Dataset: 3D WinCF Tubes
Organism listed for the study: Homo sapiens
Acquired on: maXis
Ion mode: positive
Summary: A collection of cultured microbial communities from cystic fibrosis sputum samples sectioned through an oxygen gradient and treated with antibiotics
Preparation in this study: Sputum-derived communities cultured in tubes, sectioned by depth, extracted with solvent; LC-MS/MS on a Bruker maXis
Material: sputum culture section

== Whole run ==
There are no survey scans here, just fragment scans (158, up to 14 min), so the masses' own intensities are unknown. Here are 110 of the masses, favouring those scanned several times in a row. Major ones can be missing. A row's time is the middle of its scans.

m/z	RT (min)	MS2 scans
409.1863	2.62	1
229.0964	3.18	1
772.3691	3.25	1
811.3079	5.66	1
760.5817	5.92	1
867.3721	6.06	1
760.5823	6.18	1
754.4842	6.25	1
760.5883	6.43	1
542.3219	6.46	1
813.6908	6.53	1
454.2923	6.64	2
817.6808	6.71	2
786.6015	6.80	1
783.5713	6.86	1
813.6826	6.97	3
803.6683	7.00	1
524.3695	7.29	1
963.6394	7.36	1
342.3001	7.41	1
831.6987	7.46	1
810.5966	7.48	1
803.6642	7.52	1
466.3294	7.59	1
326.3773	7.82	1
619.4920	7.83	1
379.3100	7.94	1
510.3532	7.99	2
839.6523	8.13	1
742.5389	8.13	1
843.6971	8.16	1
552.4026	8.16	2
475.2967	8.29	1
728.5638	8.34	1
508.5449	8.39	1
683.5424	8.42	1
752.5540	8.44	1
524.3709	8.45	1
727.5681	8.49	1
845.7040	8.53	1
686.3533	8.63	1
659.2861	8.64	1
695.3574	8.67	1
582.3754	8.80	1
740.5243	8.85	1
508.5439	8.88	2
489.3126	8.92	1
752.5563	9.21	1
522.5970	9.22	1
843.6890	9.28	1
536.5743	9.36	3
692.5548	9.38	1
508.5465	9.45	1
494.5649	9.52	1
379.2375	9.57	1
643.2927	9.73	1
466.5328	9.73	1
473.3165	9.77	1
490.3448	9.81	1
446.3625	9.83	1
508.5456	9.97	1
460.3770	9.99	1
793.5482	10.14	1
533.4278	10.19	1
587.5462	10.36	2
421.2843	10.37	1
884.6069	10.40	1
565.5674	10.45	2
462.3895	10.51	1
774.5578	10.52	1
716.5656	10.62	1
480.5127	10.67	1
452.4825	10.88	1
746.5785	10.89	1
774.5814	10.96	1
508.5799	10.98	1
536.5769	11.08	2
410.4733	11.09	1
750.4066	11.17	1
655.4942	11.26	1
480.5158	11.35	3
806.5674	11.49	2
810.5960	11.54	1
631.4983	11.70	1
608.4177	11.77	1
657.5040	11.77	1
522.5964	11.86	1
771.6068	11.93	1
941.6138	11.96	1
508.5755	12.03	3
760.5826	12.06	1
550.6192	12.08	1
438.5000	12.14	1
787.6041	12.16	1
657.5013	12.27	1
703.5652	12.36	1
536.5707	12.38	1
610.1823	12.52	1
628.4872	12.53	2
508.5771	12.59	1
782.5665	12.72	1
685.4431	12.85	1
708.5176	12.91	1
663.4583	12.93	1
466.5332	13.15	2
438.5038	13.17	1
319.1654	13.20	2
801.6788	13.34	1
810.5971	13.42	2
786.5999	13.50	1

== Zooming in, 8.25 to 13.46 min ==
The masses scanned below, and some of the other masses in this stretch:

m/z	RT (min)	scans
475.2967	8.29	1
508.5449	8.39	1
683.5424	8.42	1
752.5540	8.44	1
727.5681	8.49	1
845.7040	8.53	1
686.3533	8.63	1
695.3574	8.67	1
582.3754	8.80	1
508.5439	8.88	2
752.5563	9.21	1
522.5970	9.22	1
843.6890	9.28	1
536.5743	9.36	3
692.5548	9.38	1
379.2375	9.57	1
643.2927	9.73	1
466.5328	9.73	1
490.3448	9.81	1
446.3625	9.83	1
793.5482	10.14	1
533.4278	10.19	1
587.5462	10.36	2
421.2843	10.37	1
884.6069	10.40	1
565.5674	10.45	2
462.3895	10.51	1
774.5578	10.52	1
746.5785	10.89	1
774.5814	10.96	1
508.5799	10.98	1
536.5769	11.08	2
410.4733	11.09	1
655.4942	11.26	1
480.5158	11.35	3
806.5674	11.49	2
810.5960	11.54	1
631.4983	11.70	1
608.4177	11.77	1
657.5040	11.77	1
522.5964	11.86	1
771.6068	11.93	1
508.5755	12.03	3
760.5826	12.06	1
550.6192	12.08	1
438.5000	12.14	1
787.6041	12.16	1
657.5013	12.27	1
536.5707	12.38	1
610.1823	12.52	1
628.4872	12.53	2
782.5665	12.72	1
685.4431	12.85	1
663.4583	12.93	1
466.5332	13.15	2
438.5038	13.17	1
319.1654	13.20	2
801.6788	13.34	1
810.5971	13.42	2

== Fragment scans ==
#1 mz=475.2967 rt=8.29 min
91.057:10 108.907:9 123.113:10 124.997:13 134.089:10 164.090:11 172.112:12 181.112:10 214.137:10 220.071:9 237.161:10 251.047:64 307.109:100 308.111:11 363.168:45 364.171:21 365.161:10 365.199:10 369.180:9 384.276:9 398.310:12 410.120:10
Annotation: Best ion formula, uncertain: C28H44O4P+.
Structure candidates for C28H43O4P [M+H]+, most likely first:
- CC(C)(C)CC(C)(C)c1ccc(OP(=O)(O)Oc2ccc(C(C)(C)CC(C)(C)C)cc2)cc1 (0.19)
- bis(2,4-ditert-butylphenyl) hydrogen phosphate, CC(C)(C)c1ccc(OP(=O)(O)Oc2ccc(C(C)(C)C)cc2C(C)(C)C)c(C(C)(C)C)c1 (0.07)
- bis(2,3-ditert-butylphenyl) hydrogen phosphate, CC(C)(C)c1cccc(OP(=O)(O)Oc2cccc(C(C)(C)C)c2C(C)(C)C)c1C(C)(C)C (0.04)
- none of these (0.70)
Peak formulas, by exact mass:
- 307.109 C16H20O4P+ (C12H24 lost)
- 363.168 C20H28O4P+ (C8H16 lost)

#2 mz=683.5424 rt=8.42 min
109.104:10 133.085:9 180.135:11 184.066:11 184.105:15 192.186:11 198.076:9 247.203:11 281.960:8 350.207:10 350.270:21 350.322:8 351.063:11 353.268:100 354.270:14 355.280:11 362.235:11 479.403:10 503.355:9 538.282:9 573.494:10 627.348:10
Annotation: Ion formula C38H76NaO8+; adduct and structure open. This scan alone may not settle the call.
Peak formulas, by exact mass:
- 479.403 C28H56NaO4+

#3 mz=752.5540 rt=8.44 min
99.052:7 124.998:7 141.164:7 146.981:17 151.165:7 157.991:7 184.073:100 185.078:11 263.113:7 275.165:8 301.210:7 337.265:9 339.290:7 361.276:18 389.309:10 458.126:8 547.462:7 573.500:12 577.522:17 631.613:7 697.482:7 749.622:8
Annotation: Best ion formula, uncertain: C43H79NO7P+.
Peak formulas, by exact mass:
- 124.998 C2H6O4P+
- 141.164 C10H21+
- 275.165 C17H23O3+
- 339.290 C21H39O3+

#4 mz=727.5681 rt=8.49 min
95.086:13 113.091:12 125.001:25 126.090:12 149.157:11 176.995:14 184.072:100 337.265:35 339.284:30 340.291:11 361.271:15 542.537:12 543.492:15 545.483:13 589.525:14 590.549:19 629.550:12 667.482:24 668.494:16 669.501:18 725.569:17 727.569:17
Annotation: A weak lead: SM 36:3;O2, C41H79N2O6P, [M+H]+. This scan alone may not settle the call.
Peak formulas, by exact mass:
- 95.086 C7H11+
- 126.090 C7H12NO+
- 176.995 C5H6O5P+
- 590.549 C38H72NO3+ (C3H8NO3P lost)
- 668.494 C38H71NO6P+ (C3H9N lost)
- 727.569 C41H80N2O6P+ precursor

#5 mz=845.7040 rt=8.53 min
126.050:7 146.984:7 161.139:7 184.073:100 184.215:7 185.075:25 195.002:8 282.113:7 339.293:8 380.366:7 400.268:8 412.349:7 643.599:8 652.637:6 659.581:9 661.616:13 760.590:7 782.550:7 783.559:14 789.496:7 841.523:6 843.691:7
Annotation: A weak lead: PC O-40:2, C48H94NO7P, [M+NH4]+. This scan alone may not settle the call.
Peak formulas, by exact mass:
- 146.984 C4H4O4P+
- 652.637 C45H82NO+
- 661.616 C43H81O4+

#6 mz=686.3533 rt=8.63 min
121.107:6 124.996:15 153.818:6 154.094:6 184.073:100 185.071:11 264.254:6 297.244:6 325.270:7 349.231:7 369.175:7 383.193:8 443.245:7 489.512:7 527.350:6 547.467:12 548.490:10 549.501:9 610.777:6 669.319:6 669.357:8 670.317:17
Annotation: Best ion formula, uncertain: C34H58NO9P2+. This scan alone may not settle the call.
Peak formulas, by exact mass:
- 325.270 C20H37O3+
- 527.350 C29H52O6P+ (C5H6NO3P lost)

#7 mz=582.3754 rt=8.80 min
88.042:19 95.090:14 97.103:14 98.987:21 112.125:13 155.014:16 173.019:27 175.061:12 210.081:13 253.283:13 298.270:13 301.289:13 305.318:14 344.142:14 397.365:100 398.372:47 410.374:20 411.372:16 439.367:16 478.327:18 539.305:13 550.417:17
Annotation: A weak lead: PS O-22:0, C28H56NO9P, [M+H]+.
Peak formulas, by exact mass:
- 173.019 C3H10O6P+
- 301.289 C22H37+
- 305.318 C22H41+
- 397.365 C25H49O3+ (C3H8NO6P lost)
- 478.327 C24H49NO6P+ (C4H8O3 lost)

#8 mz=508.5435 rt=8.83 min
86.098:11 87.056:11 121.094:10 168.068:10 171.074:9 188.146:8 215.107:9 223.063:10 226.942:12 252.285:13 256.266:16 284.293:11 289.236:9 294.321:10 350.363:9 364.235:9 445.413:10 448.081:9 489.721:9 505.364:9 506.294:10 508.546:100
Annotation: Best ion formula, uncertain: C34H70NO+. This scan alone may not settle the call.

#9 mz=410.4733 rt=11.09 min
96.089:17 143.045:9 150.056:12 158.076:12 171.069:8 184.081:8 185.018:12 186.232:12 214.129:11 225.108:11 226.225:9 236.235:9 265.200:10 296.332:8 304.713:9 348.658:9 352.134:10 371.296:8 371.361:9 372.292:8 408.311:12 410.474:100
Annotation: Best ion formula, uncertain: C28H60N+. This scan alone may not settle the call.

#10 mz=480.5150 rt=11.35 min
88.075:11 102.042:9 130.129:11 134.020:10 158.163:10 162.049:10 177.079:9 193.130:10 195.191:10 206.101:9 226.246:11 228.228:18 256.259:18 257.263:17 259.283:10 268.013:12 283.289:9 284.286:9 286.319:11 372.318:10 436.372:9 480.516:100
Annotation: Best ion formula, uncertain: C32H66NO+. This scan alone may not settle the call.

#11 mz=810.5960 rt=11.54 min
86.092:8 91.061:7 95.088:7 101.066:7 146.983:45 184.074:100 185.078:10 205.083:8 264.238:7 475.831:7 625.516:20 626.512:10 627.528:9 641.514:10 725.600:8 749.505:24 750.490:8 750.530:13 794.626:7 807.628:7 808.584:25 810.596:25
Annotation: Likely the lipid PC 38:4 (C46H84NO8P, [M+H]+).
Peak formulas, by exact mass:
- 146.983 C4H4O4P+
- 810.596 C46H85NO8P+ precursor

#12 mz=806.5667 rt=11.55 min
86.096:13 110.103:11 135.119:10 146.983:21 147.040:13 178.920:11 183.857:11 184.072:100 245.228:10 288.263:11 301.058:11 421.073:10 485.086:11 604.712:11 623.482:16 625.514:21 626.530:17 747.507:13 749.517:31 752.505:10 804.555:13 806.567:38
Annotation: Likely the lipid PC 38:6 (C46H80NO8P, [M+H]+).
Peak formulas, by exact mass:
- 86.096 C5H12N+
- 146.983 C4H4O4P+
- 806.567 C46H81NO8P+ precursor

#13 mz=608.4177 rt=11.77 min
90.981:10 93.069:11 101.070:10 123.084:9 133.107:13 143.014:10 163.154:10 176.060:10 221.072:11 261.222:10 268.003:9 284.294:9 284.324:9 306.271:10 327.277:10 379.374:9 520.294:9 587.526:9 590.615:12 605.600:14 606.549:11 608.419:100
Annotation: Best ion formula, uncertain: C36H60NNaO3P+. Another ion of the same compound would help confirm this.

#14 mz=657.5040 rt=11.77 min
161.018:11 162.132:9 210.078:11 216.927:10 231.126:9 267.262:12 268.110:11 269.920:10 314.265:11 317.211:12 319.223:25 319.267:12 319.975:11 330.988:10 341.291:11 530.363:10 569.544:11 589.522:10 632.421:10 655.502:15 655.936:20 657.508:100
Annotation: Best ion formula, uncertain: C39H70NaO6+. Another ion of the same compound would help confirm this.

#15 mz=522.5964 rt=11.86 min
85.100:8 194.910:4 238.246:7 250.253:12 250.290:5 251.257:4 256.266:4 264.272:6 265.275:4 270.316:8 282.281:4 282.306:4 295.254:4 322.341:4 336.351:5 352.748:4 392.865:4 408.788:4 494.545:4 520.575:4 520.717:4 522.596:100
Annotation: Best ion formula, uncertain: C36H76N+.

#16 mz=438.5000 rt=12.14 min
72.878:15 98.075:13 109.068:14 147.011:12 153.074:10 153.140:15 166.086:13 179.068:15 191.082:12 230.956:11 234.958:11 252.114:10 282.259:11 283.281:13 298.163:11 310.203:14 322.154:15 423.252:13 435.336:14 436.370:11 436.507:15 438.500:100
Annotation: Best ion formula, uncertain: C30H64N+. This scan alone may not settle the call. Some main peaks are unassigned, so the spectrum may be mixed.

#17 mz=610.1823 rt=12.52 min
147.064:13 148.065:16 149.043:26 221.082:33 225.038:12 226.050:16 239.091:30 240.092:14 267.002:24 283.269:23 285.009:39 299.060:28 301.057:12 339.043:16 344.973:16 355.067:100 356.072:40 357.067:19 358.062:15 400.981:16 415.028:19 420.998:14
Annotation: Reads as siloxane background ion. This scan alone may not settle the call.

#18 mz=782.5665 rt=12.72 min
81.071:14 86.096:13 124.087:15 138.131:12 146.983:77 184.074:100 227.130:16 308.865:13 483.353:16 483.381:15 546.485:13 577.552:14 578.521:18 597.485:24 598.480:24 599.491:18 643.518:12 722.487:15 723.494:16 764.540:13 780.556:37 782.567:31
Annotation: Likely the lipid PC 36:4 (C44H80NO8P, [M+H]+).
Peak formulas, by exact mass:
- 86.096 C5H12N+
- 146.983 C4H4O4P+
- 546.485 C35H64NO3+
- 577.552 C38H73O3+
- 578.521 C33H73NO4P+
- 643.518 C41H72O3P+ (C3H9NO5 lost)
- 723.494 C41H72O8P+ (C3H9N lost)
- 782.567 C44H81NO8P+ precursor

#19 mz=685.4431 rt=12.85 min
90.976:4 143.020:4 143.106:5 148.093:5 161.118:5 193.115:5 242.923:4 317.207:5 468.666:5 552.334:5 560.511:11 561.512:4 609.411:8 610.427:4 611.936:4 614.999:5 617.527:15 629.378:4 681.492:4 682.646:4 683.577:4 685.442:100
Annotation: Losses from the precursor: C4H8 to 629.378.

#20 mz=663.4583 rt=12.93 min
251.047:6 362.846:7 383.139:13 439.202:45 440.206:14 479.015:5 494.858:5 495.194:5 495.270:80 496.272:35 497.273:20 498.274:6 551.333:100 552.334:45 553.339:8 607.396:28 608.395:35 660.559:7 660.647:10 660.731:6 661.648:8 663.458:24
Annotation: [M+H]+ of C42H63O4P, probably Tris(2,4-di-tert-butylphenyl)phosphate, CC(C)(C)c1ccc(OP(=O)(Oc2ccc(C(C)(C)C)cc2C(C)(C)C)Oc2ccc(C(C)(C)C)cc2C(C)(C)C)c(C(C)(C)C)c1.

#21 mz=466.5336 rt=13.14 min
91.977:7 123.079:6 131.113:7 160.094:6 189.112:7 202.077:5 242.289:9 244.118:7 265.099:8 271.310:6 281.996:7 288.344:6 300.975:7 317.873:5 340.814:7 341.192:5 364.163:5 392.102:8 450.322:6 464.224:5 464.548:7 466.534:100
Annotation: Best ion formula, uncertain: C32H68N+. This scan alone may not settle the call.

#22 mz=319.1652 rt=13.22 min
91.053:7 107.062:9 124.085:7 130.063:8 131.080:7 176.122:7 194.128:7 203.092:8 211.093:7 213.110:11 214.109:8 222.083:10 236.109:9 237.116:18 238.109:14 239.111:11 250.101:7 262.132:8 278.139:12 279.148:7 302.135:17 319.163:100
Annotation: Best ion formula, uncertain: C17H23N2O4+. The call may need more than this one scan.

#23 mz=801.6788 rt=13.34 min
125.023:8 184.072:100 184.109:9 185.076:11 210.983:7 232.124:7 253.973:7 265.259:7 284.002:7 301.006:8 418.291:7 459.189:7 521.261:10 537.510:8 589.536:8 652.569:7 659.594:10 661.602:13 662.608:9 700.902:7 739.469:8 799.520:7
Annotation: Best ion formula, uncertain: C46H94N2O6P+.
Peak formulas, by exact mass:
- 125.023 C6H5O3+
- 184.109 C6H19NO3P+

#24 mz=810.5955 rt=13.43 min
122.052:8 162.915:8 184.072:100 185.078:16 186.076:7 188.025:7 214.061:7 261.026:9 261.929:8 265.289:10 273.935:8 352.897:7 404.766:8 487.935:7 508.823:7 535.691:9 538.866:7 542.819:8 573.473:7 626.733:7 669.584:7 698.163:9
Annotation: Best ion formula, uncertain: C46H85NO8P+. Class: Glycerophospholipids.
Peak formulas, by exact mass:
- 214.061 C9H13NO3P+
- 265.289 C19H37+
- 669.584 C44H77O4+ (C2H8NO4P lost)

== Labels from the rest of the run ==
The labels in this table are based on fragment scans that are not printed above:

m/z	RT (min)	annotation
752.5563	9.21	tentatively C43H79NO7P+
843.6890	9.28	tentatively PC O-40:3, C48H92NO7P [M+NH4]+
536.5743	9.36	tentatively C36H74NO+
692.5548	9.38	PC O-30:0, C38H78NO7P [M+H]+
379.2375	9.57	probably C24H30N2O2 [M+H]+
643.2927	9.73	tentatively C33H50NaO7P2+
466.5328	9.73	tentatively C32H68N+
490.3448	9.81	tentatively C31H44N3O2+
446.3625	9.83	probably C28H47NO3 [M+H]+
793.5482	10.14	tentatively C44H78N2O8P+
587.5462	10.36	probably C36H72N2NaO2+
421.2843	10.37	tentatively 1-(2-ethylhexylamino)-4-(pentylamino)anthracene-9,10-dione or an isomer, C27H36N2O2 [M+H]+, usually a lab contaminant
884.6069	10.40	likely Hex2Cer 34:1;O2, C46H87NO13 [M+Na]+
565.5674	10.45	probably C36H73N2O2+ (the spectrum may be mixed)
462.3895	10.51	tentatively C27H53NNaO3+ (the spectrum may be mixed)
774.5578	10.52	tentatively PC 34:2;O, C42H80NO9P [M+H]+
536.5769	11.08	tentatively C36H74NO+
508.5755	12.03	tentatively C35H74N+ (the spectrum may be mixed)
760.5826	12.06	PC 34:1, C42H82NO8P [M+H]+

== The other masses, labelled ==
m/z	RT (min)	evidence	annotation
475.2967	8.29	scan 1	tentatively C28H44O4P+
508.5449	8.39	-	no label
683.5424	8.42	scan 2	probably C38H76NaO8+
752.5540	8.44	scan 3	tentatively C43H79NO7P+
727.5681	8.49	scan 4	tentatively SM 36:3;O2, C41H79N2O6P [M+H]+
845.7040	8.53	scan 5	tentatively PC O-40:2, C48H94NO7P [M+NH4]+
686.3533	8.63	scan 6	tentatively C34H58NO9P2+
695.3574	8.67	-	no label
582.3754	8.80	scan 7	tentatively PS O-22:0, C28H56NO9P [M+H]+
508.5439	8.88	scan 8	tentatively C34H70NO+
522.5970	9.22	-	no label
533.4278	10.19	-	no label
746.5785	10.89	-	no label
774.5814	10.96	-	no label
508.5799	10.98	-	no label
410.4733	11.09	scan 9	tentatively C28H60N+
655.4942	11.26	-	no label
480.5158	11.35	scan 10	tentatively C32H66NO+
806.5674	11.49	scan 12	likely PC 38:6, C46H80NO8P [M+H]+
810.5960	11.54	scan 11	likely PC 38:4, C46H84NO8P [M+H]+
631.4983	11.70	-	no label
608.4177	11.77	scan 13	tentatively C36H60NNaO3P+
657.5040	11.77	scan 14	tentatively C39H70NaO6+
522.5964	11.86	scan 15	tentatively C36H76N+
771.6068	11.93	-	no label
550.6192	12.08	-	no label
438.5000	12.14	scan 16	tentatively C30H64N+ (the spectrum may be mixed)
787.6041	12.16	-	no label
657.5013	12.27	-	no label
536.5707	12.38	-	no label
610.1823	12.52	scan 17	probably a siloxane background ion
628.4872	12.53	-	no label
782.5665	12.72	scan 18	likely PC 36:4, C44H80NO8P [M+H]+
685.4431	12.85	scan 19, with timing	probably [M+Na]+ of the molecule that gives 663.4583 (likely Tris(2,4-di-tert-butylphenyl)phosphate), usually a lab contaminant
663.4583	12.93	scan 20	likely Tris(2,4-di-tert-butylphenyl)phosphate, C42H63O4P [M+H]+, usually a lab contaminant
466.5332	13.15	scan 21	tentatively C32H68N+
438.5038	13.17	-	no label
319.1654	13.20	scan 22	tentatively C17H23N2O4+
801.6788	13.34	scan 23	tentatively C46H94N2O6P+
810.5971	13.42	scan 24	tentatively C46H85NO8P+

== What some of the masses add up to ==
- At 12.93 min, 2 masses probably come from one molecule, likely Tris(2,4-di-tert-butylphenyl)phosphate (C42H63O4P), usually a lab contaminant: 663.4583 [M+H]+ and 685.4431 [M+Na]+.